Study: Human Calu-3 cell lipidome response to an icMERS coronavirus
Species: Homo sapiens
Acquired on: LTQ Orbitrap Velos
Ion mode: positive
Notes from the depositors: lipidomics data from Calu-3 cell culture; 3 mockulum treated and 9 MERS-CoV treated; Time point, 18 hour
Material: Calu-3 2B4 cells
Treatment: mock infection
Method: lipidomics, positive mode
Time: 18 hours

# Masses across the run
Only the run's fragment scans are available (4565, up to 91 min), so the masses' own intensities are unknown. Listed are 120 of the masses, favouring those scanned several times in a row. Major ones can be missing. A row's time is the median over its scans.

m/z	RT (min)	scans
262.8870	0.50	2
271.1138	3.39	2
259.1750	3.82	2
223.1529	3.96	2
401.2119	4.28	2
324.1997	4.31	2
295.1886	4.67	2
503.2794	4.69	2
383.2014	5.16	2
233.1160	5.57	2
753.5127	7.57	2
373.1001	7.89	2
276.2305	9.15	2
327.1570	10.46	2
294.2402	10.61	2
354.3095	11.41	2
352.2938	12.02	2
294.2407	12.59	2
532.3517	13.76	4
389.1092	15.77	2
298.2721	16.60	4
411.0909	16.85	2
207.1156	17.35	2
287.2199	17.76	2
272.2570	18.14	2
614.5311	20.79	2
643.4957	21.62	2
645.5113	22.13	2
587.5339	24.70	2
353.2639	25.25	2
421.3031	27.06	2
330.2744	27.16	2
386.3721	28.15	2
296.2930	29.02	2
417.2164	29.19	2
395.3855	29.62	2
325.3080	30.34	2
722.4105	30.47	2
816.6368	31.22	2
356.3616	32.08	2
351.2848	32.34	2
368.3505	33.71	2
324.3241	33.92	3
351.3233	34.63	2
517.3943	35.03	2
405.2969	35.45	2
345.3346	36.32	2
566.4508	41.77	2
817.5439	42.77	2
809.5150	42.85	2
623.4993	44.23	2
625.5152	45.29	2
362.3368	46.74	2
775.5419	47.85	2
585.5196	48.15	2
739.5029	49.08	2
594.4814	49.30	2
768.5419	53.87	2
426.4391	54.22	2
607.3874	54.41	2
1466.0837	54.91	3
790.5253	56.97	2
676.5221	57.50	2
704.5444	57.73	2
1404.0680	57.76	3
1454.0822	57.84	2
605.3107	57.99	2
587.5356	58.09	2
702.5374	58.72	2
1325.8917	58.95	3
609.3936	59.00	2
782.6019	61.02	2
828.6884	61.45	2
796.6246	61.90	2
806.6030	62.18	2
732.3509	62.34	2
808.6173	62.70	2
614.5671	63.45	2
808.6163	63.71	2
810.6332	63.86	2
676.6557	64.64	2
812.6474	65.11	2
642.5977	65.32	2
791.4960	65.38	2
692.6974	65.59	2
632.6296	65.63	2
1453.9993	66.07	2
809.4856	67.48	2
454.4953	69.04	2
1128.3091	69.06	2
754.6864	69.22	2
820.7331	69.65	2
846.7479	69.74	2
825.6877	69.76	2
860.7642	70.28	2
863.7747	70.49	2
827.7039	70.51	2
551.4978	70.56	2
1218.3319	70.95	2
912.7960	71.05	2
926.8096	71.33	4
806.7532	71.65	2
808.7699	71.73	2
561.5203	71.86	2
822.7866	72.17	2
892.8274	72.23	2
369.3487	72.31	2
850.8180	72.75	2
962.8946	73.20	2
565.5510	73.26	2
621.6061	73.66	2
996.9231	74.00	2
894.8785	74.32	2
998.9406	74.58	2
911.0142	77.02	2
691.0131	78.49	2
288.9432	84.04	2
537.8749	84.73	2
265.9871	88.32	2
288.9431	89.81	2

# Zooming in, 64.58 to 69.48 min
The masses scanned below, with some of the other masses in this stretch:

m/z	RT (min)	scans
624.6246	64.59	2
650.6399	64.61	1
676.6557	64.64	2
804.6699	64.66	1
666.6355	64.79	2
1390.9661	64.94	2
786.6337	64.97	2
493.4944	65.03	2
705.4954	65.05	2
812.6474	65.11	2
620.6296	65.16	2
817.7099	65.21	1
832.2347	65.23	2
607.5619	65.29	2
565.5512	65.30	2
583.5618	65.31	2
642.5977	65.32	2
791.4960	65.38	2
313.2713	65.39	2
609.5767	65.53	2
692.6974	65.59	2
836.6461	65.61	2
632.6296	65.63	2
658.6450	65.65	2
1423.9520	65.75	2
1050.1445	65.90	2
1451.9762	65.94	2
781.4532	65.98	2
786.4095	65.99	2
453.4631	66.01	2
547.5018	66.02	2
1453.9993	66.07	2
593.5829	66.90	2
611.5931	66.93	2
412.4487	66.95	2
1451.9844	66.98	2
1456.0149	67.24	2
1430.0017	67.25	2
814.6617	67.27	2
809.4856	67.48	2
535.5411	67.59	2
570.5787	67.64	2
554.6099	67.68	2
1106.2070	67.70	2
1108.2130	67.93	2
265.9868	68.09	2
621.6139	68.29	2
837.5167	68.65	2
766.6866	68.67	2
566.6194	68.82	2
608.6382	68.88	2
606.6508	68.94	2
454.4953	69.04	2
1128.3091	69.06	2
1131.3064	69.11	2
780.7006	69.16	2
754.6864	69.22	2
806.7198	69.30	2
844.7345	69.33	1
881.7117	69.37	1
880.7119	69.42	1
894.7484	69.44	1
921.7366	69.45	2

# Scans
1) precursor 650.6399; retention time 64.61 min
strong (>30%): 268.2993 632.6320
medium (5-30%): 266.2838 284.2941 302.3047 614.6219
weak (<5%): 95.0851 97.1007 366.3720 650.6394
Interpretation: Losses from the precursor: H2O to 632.6320. Assigned product ions: 632.6320 C42H82NO2+, 284.2941 C18H38NO+, 268.2993 C18H38N+, 266.2838 C18H36N+. A weak lead: Cer 42:1;O2, C42H83NO3, [M+H]+. Confidence 0.66.

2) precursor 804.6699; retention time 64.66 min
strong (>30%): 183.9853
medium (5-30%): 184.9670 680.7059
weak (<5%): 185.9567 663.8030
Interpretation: Ion formula probably C46H93NO7P+. The selected precursor is its M+2 isotope peak.

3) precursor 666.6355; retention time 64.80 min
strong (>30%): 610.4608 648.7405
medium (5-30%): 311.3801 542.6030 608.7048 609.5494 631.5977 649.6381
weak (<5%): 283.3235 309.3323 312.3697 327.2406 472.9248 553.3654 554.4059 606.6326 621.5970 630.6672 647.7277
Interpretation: Ion formula probably C42H84NO4+. Much of the strong signal is not assigned to this ion.

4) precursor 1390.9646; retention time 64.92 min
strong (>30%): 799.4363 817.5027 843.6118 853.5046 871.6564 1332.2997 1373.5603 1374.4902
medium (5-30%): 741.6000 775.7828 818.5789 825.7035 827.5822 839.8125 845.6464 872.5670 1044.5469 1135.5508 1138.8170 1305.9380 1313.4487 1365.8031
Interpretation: Ion formula probably C75H142NO17P2+. Much of the strong signal is not assigned to this ion.

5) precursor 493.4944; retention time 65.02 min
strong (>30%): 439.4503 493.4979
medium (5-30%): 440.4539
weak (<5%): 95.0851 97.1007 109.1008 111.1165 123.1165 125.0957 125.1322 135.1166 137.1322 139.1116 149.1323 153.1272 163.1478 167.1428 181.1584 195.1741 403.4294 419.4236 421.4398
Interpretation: Ion formula probably C33H65O2+. Confidence 0.59.

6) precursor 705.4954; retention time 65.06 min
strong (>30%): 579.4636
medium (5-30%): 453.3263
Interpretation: Ion formula probably C45H70O4P+. A better scan would help confirm this.

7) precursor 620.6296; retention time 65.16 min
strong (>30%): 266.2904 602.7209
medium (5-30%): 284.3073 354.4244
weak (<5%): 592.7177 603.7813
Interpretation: Ion formula C41H82NO2+; adduct and structure open. A better scan would help confirm this. Much of the strong signal is not assigned to this ion.

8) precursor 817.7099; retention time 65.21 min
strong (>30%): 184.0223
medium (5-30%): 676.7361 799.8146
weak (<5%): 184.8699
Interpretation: Ion formula probably C47H98N2O6P+. A better scan would help confirm this.

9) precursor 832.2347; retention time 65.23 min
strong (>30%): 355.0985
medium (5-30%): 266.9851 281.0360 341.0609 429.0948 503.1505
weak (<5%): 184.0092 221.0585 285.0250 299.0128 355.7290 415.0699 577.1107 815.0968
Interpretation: Likely siloxane background ion. A better scan would help confirm this. Confidence 0.93.

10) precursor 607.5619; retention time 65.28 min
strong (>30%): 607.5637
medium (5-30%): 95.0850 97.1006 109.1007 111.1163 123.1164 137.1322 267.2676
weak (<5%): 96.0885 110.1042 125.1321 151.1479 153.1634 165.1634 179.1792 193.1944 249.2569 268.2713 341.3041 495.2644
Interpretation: Fragments: 109.1007 C8H13+, 97.1006 C7H13+, 95.0850 C7H11+. Ion formula C39H75O4+; adduct and structure open. Confidence 1.00. Likely class: Glycerolipids.

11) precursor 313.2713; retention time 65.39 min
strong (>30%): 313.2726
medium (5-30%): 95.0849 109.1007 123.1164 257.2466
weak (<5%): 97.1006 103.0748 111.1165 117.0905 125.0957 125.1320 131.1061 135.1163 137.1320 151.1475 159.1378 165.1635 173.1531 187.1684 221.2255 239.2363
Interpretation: Assigned ions: 257.2466 C16H33O2+, 95.0849 C7H11+. Ion formula C19H37O3+; adduct and structure open. Confidence 1.00. Likely class: Glycerolipids.

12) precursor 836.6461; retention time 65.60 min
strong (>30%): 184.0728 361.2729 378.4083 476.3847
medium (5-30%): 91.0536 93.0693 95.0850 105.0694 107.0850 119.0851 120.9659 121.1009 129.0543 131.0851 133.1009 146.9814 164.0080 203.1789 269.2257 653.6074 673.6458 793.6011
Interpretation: Fragment formulas: 476.3847 C26H55NO4P+, 361.2729 C23H37O3+. Ion formula C49H91NO7P+; adduct and structure open. Confidence 0.98. Likely class: Glycerophospholipids.

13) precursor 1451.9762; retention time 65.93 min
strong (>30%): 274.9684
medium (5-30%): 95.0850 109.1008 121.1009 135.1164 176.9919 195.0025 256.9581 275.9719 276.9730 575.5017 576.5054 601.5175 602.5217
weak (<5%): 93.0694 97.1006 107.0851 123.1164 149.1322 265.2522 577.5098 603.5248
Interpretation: Fragments with one fitting formula: 135.1164 C10H15+, 121.1009 C9H13+, 109.1008 C8H13+, 95.0850 C7H11+.

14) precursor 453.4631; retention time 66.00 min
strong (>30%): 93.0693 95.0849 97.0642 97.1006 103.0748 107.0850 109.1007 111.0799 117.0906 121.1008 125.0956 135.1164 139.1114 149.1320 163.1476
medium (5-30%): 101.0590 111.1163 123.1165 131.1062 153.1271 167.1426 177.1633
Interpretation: Assigned product ions: 149.1320 C11H17+, 135.1164 C10H15+, 121.1008 C9H13+, 103.0748 C5H11O2+, 97.1006 C7H13+, 95.0849 C7H11+. [M+H]+ of C30H60O2; a weak lead is methyl nonacosanoate, CCCCCCCCCCCCCCCCCCCCCCCCCCCCC(=O)OC or something close to it. Confidence 0.51. Likely class: Fatty Acyls.
Ranked candidates for C30H60O2 [M+H]+:
0.37 methyl nonacosanoate, CCCCCCCCCCCCCCCCCCCCCCCCCCCCC(=O)OC
0.06 ethyl octacosanoate, CCCCCCCCCCCCCCCCCCCCCCCCCCCC(=O)OCC
0.04 Octyl docosanoate, CCCCCCCCCCCCCCCCCCCCCC(=O)OCCCCCCCC
0.53 other

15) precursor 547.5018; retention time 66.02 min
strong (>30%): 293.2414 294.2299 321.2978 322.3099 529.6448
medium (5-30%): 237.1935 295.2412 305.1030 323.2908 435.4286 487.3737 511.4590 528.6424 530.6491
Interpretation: Ion formula probably C34H68NaO3+. This ion alone may not settle the call.

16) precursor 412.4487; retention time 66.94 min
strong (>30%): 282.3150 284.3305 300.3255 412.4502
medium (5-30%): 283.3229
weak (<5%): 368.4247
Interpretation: Assigned product ions: 300.3255 C19H42NO+, 284.3305 C19H42N+, 282.3150 C19H40N+. C27H58NO+; most likely C27H58NO as [M]+. No structure assigned. Confidence 0.92. Likely class: Organonitrogen compounds.

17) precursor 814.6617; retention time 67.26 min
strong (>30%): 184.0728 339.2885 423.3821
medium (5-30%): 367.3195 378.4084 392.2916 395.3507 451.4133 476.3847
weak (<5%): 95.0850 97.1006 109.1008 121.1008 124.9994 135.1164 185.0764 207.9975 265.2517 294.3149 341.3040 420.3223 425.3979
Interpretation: Assigned ions: 476.3847 C26H55NO4P+, 423.3821 C27H51O3+, 339.2885 C21H39O3+, 184.0728 C5H15NO4P+. Ion formula C47H93NO7P+; adduct and structure open. Confidence 0.97.

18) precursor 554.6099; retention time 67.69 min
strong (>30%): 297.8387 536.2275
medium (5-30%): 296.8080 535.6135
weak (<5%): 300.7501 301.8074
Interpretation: Likely inorganic or metal-containing ion. Confidence 0.65.

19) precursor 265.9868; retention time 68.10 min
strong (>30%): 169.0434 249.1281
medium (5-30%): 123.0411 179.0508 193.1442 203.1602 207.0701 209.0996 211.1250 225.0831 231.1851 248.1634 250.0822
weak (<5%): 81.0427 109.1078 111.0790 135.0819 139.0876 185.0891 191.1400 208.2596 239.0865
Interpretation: Likely inorganic or metal-containing ion. A better scan would help confirm this. Confidence 0.78.

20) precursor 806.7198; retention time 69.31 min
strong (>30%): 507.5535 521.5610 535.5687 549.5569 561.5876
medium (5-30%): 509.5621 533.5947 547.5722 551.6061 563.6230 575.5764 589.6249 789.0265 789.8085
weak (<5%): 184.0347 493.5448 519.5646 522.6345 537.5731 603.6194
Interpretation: Ion formula C50H96NO6+; adduct and structure open. A better scan would help confirm this.

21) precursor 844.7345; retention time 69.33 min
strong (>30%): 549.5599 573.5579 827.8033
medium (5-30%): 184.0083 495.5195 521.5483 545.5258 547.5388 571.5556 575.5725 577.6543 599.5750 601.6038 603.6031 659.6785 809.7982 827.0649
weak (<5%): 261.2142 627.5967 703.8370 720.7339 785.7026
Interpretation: Ion formula probably C53H98NO6+. A better scan would help confirm this.

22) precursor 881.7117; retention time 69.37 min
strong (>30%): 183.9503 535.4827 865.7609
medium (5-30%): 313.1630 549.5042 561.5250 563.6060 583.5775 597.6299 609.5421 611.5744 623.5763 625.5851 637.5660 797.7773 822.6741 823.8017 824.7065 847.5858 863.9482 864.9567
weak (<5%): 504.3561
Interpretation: Ion formula probably C52H99NO7P+. The selected precursor is its M+1 isotope peak.

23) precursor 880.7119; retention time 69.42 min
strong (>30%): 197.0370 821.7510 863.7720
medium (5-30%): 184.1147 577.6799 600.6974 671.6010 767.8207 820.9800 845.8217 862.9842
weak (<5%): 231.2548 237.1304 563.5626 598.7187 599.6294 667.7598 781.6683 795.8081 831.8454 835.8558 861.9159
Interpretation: Ion formula probably C52H99NO7P+. A better scan would help confirm this. Much of the strong signal is not assigned to this ion.

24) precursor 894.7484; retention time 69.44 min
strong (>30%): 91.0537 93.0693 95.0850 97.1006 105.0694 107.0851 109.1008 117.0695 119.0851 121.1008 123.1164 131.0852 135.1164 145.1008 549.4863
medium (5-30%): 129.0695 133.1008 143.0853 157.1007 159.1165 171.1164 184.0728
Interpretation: Peaks explained: 549.4863 C35H65O4+, 95.0850 C7H11+. C57H100NO6+; most likely C57H96O6 as [M+NH4]+. No structure assigned. Confidence 0.97. Likely class: Glycerolipids.

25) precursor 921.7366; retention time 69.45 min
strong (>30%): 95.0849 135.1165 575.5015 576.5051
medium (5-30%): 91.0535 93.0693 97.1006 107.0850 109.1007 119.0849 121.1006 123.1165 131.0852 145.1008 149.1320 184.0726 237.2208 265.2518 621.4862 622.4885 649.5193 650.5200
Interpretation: Fragments with one fitting formula: 149.1320 C11H17+, 135.1165 C10H15+, 121.1006 C9H13+, 109.1007 C8H13+, 95.0849 C7H11+.

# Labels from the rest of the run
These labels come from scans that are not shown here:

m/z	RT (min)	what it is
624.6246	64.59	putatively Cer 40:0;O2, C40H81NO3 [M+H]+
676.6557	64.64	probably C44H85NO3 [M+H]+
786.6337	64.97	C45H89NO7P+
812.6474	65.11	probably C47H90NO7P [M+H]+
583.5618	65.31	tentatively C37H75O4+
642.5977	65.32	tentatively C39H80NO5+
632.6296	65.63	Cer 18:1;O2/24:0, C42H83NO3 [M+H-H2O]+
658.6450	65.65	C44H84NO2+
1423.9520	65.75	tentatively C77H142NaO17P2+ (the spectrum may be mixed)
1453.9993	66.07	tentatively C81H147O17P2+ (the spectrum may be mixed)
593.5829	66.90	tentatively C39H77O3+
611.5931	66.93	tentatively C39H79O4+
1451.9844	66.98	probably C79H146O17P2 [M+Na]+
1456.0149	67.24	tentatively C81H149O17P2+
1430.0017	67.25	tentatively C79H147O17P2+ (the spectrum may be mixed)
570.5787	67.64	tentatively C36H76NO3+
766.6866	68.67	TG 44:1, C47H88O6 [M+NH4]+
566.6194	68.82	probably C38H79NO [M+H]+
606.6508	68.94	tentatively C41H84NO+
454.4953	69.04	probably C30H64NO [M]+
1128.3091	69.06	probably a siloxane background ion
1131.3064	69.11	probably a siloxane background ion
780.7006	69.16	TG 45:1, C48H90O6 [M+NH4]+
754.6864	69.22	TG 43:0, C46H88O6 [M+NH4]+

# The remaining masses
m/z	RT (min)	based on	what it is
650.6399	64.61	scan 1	tentatively Cer 42:1;O2, C42H83NO3 [M+H]+
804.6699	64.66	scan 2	perhaps an isotope peak of C46H93NO7P+
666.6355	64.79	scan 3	tentatively C42H84NO4+ (the spectrum may be mixed)
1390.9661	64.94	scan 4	tentatively C75H142NO17P2+ (the spectrum may be mixed)
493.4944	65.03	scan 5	tentatively C33H65O2+
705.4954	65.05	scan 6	tentatively C45H70O4P+
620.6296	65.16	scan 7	probably C41H82NO2+ (the spectrum may be mixed)
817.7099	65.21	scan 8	tentatively C47H98N2O6P+
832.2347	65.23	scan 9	probably a siloxane background ion
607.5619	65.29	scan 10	C39H75O4+
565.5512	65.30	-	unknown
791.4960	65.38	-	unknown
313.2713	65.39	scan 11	C19H37O3+
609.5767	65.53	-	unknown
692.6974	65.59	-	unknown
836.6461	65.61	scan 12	C49H91NO7P+
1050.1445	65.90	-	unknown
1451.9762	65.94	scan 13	unknown
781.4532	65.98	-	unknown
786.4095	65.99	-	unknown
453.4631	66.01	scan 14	tentatively methyl nonacosanoate or an isomer, C30H60O2 [M+H]+
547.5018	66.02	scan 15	tentatively C34H68NaO3+
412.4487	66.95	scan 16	probably C27H58NO [M]+
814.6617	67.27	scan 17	C47H93NO7P+
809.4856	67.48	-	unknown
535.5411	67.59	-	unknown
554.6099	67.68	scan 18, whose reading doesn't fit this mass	unknown
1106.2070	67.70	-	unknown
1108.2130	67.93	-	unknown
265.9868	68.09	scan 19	probably an inorganic or metal-containing ion
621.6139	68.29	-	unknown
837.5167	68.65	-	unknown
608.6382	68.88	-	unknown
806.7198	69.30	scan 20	probably C50H96NO6+
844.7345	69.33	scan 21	tentatively C53H98NO6+
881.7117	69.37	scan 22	perhaps an isotope peak of C52H99NO7P+
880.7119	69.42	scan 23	tentatively C52H99NO7P+ (the spectrum may be mixed)
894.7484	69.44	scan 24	probably C57H96O6 [M+NH4]+
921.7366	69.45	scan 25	unknown